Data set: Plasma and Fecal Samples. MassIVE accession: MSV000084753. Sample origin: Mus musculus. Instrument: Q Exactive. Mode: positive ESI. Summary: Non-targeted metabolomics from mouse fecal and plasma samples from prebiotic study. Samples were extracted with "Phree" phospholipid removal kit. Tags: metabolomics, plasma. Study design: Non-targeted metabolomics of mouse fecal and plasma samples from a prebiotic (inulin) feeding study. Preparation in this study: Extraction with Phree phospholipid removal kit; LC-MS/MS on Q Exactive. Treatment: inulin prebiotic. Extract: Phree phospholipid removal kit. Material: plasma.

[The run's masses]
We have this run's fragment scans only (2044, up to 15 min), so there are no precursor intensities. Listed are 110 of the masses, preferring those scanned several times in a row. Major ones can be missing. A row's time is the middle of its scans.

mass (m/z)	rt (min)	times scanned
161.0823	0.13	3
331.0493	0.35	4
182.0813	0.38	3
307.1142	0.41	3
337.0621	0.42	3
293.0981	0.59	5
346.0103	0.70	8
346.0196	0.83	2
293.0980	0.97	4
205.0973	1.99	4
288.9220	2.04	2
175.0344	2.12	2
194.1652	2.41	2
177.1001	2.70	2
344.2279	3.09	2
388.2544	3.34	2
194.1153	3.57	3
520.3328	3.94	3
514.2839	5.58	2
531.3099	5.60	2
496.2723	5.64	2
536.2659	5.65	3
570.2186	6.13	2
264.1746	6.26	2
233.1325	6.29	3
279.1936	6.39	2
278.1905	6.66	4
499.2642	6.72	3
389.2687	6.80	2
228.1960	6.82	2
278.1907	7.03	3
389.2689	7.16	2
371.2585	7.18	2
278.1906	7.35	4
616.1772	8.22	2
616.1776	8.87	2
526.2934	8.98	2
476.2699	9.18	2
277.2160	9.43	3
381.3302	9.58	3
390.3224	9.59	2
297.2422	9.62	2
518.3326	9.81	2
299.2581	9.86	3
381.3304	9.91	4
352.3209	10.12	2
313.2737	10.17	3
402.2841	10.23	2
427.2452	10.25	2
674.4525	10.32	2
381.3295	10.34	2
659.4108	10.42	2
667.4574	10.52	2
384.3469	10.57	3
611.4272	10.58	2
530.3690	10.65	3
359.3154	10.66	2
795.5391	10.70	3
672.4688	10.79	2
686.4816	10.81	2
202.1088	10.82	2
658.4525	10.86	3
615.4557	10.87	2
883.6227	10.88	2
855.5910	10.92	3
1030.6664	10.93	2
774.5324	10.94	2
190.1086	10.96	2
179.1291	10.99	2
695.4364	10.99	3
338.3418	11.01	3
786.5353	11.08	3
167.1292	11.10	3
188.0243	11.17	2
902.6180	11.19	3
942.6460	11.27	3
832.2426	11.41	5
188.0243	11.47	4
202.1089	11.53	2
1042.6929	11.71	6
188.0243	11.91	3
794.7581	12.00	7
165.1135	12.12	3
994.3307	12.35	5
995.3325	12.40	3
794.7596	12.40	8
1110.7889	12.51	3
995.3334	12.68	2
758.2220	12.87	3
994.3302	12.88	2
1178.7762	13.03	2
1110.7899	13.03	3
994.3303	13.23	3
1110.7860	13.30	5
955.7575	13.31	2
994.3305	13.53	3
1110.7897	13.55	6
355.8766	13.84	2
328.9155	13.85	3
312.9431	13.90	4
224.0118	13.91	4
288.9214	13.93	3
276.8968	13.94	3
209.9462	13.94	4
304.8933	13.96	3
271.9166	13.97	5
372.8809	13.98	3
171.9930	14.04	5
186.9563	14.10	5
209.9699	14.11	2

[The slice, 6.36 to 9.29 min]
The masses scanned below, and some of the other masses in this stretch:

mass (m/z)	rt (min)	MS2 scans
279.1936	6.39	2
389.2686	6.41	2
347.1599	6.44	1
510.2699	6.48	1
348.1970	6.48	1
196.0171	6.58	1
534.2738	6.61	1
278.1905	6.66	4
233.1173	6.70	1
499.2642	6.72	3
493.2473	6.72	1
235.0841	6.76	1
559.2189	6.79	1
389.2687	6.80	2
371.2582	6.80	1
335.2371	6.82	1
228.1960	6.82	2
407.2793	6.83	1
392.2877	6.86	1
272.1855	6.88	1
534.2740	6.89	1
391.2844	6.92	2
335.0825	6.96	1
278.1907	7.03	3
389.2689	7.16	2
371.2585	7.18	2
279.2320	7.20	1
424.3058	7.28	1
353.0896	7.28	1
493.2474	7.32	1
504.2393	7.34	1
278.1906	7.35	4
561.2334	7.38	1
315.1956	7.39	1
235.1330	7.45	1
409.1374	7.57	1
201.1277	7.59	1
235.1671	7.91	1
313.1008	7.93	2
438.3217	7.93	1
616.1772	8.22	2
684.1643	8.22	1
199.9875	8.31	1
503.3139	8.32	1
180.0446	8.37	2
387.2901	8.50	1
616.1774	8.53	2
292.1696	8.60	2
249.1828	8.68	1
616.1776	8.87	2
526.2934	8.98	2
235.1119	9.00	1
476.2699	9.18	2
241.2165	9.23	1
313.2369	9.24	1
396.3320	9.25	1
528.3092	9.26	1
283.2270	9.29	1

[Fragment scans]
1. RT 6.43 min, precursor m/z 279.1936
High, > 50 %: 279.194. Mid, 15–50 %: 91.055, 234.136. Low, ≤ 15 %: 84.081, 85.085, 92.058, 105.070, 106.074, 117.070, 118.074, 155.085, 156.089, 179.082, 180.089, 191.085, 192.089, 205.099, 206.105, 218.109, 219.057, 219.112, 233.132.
Best ion formula, uncertain: C20H24N+. The selected precursor is its M+1 isotope peak.

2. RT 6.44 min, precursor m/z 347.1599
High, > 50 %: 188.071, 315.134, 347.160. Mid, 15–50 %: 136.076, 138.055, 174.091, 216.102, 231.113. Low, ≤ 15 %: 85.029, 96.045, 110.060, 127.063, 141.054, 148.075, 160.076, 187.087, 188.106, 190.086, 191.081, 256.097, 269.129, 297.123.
Likely formula C18H22N2O5 ([M+H]+, ion C18H23N2O5+). Estimated probability 0.77.
Fragment ions: 85.029 C4H5O2+; 96.045 C5H6NO+; 110.060 C6H8NO+; 136.076 C8H10NO+; 138.055 C7H8NO2+; 141.054 C7H9O3+; 148.075 C9H10NO+; 160.076 C10H10NO+; 174.091 C11H12NO+; 187.087 C11H11N2O+; 188.071 C11H10NO2+; 190.086 C11H12NO2+; 191.081 C10H11N2O2+; 216.102 C13H14NO2+; 231.113 C13H15N2O2+; 256.097 C15H14NO3+ loss of C3H9NO2; 269.129 C16H17N2O2+ loss of C2H6O3; 297.123 C17H17N2O3+; 315.134 C17H19N2O4+ loss of CH4O; 347.160 precursor

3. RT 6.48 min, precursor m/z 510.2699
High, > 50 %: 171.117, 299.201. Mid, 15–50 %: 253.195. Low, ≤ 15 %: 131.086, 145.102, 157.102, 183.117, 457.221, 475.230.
Best ion formula, uncertain: C26H40NO9+. Estimated probability 0.58.
Fragment ions: 145.102 C11H13+; 157.102 C12H13+; 171.117 C13H15+; 183.117 C14H15+; 253.195 C19H25+; 299.201 C20H27O2+

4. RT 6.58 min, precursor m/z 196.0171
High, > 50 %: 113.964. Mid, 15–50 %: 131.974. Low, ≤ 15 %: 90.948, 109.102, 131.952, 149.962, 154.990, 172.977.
Likely inorganic or metal-containing ion. Estimated probability 0.80.

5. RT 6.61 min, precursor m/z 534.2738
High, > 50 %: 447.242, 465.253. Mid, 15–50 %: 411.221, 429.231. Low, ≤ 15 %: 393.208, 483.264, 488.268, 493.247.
Candidate ion formulas, none certain: C25H44NO9S+, score 0.61. If C25H44NO9S+: fragments: 493.247 C23H41O9S+, 488.268 C24H42NO7S+, 465.253 C22H41O8S+, 447.242 C22H39O7S+, 429.231 C22H37O6S+, 411.221 C22H35O5S+, 393.208 C22H33O4S+. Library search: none.

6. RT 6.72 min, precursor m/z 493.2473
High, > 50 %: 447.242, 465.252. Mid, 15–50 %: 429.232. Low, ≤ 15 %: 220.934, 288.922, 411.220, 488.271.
Precursor loses CO to 465.252, CH2O2 to 447.242, CH2O2 + H2O to 429.232. Candidate ion formulas, none certain: C24H37N4O5S+, score 0.14. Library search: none.

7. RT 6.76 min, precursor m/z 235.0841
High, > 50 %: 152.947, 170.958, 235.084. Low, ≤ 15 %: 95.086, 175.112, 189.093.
Likely inorganic or metal-containing ion. Estimated probability 0.80.

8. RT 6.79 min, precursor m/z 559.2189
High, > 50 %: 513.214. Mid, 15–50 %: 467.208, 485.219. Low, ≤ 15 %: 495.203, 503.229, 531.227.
Precursor loses CH2O2 to 513.214, C2H2O3 to 485.219. Candidate ion formulas, none certain: C29H35O11+, score 0.56; C30H31N4O7+, score 0.23. If C29H35O11+: assigned product ions: 513.214 C28H33O9+, 503.229 C27H35O9+, 495.203 C28H31O8+, 485.219 C27H33O8+, 467.208 C27H31O7+. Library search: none.

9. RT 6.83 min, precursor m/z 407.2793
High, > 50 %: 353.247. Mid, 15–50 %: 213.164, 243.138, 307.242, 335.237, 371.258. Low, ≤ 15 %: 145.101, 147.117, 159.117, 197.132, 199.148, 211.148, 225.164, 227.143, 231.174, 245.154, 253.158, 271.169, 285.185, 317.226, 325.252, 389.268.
Level 2: 3-alpha-7-beta-12-keto | C24H38O5 | [M+H]+ | CC(CCC(=O)O)C1CCC2C3C(O)CC4CC(O)CCC4(C)C3CC(=O)C12C. Class: Lipids and lipid-like molecules > Steroids and steroid derivatives.
Fragment ions: 145.101 C11H13+; 147.117 C11H15+; 159.117 C12H15+; 197.132 C15H17+; 199.148 C15H19+; 211.148 C16H19+; 213.164 C16H21+; 231.174 C16H23O+; 245.154 C16H21O2+; 307.242 C23H31+; 317.226 C24H29+; 325.252 C23H33O+; 335.237 C24H31O+; 353.247 C24H33O2+ loss of 3 H2O; 371.258 C24H35O3+ loss of 2 H2O; 389.268 C24H37O4+ loss of H2O

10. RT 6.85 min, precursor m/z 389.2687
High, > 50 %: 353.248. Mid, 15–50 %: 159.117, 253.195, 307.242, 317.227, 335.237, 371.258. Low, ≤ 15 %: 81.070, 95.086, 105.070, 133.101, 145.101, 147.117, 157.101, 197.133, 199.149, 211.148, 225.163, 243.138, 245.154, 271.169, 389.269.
Appears at about the same time as scan 9, and together they fit one molecule, C24H38O5, as [M+H]+ there and [M+H-H2O]+ here. So this ion is probably C24H37O4+.
Fragment ions: 81.070 C6H9+; 95.086 C7H11+; 105.070 C8H9+; 133.101 C10H13+; 145.101 C11H13+; 147.117 C11H15+; 157.101 C12H13+; 159.117 C12H15+; 197.133 C15H17+; 199.149 C15H19+; 211.148 C16H19+; 225.163 C17H21+; 243.138 C16H19O2+; 245.154 C16H21O2+; 253.195 C19H25+; 271.169 C18H23O2+; 307.242 C23H31+; 317.227 C24H29+; 335.237 C24H31O+ loss of 3 H2O; 353.248 C24H33O2+ loss of 2 H2O; 371.258 C24H35O3+ loss of H2O; 389.269 precursor

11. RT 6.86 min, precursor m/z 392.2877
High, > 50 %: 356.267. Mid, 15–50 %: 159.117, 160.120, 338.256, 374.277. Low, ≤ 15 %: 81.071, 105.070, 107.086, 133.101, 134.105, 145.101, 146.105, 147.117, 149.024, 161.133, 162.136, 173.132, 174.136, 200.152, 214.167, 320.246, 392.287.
Ion formula C24H39O4+; adduct and structure open. The selected precursor is its M+1 isotope peak.

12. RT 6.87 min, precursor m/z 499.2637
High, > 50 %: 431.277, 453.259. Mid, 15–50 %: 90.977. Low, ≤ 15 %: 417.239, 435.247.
Precursor loses CH2O2 to 453.259. Candidate ion formulas, none certain: C24H39N2O9+, score 0.62. If right, neutral C24H38N2O9, [M+H]+. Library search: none.

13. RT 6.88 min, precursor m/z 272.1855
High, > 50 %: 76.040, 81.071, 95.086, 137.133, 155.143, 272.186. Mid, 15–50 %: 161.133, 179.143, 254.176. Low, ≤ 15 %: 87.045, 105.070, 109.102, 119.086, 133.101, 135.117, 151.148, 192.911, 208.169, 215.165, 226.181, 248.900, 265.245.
Tentatively the lipid FA 12:1;O amide of glycine (C14H25NO4, [M+H]+). Estimated probability 0.63.
Fragment ions: 76.040 C2H6NO2+; 81.071 C6H9+; 87.045 C4H7O2+; 95.086 C7H11+; 105.070 C8H9+; 109.102 C8H13+; 119.086 C9H11+; 133.101 C10H13+; 135.117 C10H15+; 137.133 C10H17+; 151.148 C11H19+; 155.143 C10H19O+; 161.133 C12H17+; 179.143 C12H19O+ loss of C2H7NO3; 208.169 C13H22NO+ loss of CH2O2 + H2O; 215.165 C12H23O3+ loss of C2H3NO; 226.181 C13H24NO2+ loss of CH2O2; 254.176 C14H24NO3+ loss of H2O; 272.186 precursor

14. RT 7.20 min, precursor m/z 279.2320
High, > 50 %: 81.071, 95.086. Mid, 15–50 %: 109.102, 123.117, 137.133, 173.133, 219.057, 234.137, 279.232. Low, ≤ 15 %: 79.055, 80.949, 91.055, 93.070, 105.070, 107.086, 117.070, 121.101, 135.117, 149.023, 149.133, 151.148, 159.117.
Likely the lipid FA 18:3 (C18H30O2, [M+H]+). Estimated probability 0.81.
Fragment ions: 79.055 C6H7+; 81.071 C6H9+; 91.055 C7H7+; 93.070 C7H9+; 95.086 C7H11+; 105.070 C8H9+; 107.086 C8H11+; 109.102 C8H13+; 117.070 C9H9+; 121.101 C9H13+; 123.117 C9H15+; 135.117 C10H15+; 137.133 C10H17+; 149.133 C11H17+; 151.148 C11H19+; 279.232 precursor

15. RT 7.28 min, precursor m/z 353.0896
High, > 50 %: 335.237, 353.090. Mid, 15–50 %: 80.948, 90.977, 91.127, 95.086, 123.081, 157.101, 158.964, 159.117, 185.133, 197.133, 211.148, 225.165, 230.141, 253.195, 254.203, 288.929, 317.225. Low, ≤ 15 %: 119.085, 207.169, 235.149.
Small ions: 159.117 C12H15+, 157.101 C12H13+, 123.081 C8H11O+, 119.085 C9H11+, 95.086 C7H11+. No formula scored well. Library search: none.

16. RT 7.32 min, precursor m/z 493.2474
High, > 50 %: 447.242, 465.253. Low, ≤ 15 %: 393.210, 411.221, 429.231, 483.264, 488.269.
Precursor loses CO to 465.253, CH2O2 to 447.242, CH2O2 + H2O to 429.231. Candidate ion formulas, none certain: C23H41O9S+, score 0.13. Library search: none.

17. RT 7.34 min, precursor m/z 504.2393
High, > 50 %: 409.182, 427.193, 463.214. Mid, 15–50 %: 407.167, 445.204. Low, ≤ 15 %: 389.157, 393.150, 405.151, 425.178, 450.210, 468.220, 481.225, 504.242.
Candidate ion formulas, none certain: C18H38N3O13+, score 0.30. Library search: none.

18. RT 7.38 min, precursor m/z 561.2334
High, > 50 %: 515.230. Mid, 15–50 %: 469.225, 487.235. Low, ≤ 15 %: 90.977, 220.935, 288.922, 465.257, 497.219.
Precursor loses CH2O2 to 515.230, C2H2O3 to 487.235. No formula scored well. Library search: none.

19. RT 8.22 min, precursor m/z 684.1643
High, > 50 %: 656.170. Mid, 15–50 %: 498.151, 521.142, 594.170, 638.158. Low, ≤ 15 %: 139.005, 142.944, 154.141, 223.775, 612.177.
Precursor loses CO to 656.170, CH2O2 to 638.158. Candidate ion formulas, none certain: C24H35N3O18P+, score 0.09. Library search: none.

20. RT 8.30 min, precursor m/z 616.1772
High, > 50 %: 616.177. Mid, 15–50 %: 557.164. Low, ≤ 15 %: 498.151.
Candidate ion formulas, none certain: C28H30N3O13+, score 0.40. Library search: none.

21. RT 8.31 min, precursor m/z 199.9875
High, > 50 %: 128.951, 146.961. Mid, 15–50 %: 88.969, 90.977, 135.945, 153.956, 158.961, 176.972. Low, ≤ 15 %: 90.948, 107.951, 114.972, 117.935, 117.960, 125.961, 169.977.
Likely inorganic or metal-containing ion. Estimated probability 0.80.

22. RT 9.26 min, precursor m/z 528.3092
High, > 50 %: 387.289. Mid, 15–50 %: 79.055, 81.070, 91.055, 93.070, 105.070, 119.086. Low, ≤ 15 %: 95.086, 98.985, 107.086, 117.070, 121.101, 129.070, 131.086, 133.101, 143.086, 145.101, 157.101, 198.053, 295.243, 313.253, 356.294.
Lipid: LPE 22:5 (C27H46NO7P, [M+H]+). The chain is known only by its carbons and double bonds.
Fragment ions: 79.055 C6H7+; 81.070 C6H9+; 91.055 C7H7+; 93.070 C7H9+; 95.086 C7H11+; 98.985 H4O4P+; 105.070 C8H9+; 107.086 C8H11+; 117.070 C9H9+; 119.086 C9H11+; 121.101 C9H13+; 129.070 C10H9+; 131.086 C10H11+; 133.101 C10H13+; 143.086 C11H11+; 145.101 C11H13+; 157.101 C12H13+; 198.053 C5H13NO5P+; 295.243 C22H31+; 313.253 C22H33O+; 356.294 C24H38NO+; 387.289 C25H39O3+

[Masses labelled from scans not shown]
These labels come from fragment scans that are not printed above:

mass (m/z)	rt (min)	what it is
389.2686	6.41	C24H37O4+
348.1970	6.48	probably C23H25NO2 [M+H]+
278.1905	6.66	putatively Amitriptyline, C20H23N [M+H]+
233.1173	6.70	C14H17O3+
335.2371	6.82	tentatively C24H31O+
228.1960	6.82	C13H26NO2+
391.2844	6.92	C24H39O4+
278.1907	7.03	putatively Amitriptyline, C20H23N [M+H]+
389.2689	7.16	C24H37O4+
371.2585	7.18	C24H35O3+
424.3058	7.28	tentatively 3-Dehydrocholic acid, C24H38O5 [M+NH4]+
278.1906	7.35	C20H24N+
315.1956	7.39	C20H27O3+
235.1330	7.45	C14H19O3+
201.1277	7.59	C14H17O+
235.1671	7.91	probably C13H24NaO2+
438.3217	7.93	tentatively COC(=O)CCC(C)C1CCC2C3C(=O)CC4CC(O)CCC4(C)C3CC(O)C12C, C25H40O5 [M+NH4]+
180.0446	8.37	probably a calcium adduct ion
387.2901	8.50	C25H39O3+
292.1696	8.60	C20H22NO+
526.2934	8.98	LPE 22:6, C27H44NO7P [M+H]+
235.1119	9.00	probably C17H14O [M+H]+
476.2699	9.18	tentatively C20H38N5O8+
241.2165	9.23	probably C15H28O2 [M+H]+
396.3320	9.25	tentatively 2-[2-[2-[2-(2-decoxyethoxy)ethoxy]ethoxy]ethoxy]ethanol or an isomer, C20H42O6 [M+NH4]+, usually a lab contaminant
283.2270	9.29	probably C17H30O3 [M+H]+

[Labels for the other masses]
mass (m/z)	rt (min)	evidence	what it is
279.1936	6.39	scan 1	perhaps an isotope peak of C20H24N+
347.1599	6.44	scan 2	probably C18H22N2O5 [M+H]+
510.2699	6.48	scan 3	tentatively C26H40NO9+
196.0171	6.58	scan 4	probably an inorganic or metal-containing ion
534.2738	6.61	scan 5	unknown
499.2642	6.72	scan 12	unknown
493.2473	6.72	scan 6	unknown
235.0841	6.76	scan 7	probably an inorganic or metal-containing ion
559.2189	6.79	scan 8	unknown
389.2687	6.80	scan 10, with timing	probably [M+H-H2O]+ of the molecule that gives 407.2793 (putatively 3-alpha-7-beta-12-keto)
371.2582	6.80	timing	probably [M+H-2H2O]+ of the molecule that gives 407.2793 (putatively 3-alpha-7-beta-12-keto)
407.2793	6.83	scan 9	putatively 3-alpha-7-beta-12-keto, C24H38O5 [M+H]+
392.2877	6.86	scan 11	perhaps an isotope peak of C24H39O4+
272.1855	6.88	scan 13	tentatively FA 12:1;O amide of glycine, C14H25NO4 [M+H]+
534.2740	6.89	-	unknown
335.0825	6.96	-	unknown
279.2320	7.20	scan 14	likely FA 18:3, C18H30O2 [M+H]+
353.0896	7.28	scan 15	unknown
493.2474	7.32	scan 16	unknown
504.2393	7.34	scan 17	unknown
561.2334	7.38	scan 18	unknown
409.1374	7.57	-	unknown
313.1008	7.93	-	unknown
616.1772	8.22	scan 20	unknown
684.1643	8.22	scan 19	unknown
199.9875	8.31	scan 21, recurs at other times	probably an inorganic or metal-containing ion (perhaps background, or a peak's tail)
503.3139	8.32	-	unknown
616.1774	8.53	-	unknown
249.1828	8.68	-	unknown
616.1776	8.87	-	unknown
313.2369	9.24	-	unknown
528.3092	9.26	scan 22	LPE 22:5, C27H46NO7P [M+H]+

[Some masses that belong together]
- At 6.83 min, 3 masses probably come from one molecule, putatively 3-alpha-7-beta-12-keto (C24H38O5): 407.2793 [M+H]+, 389.2687 [M+H-H2O]+ and 371.2582 [M+H-2H2O]+.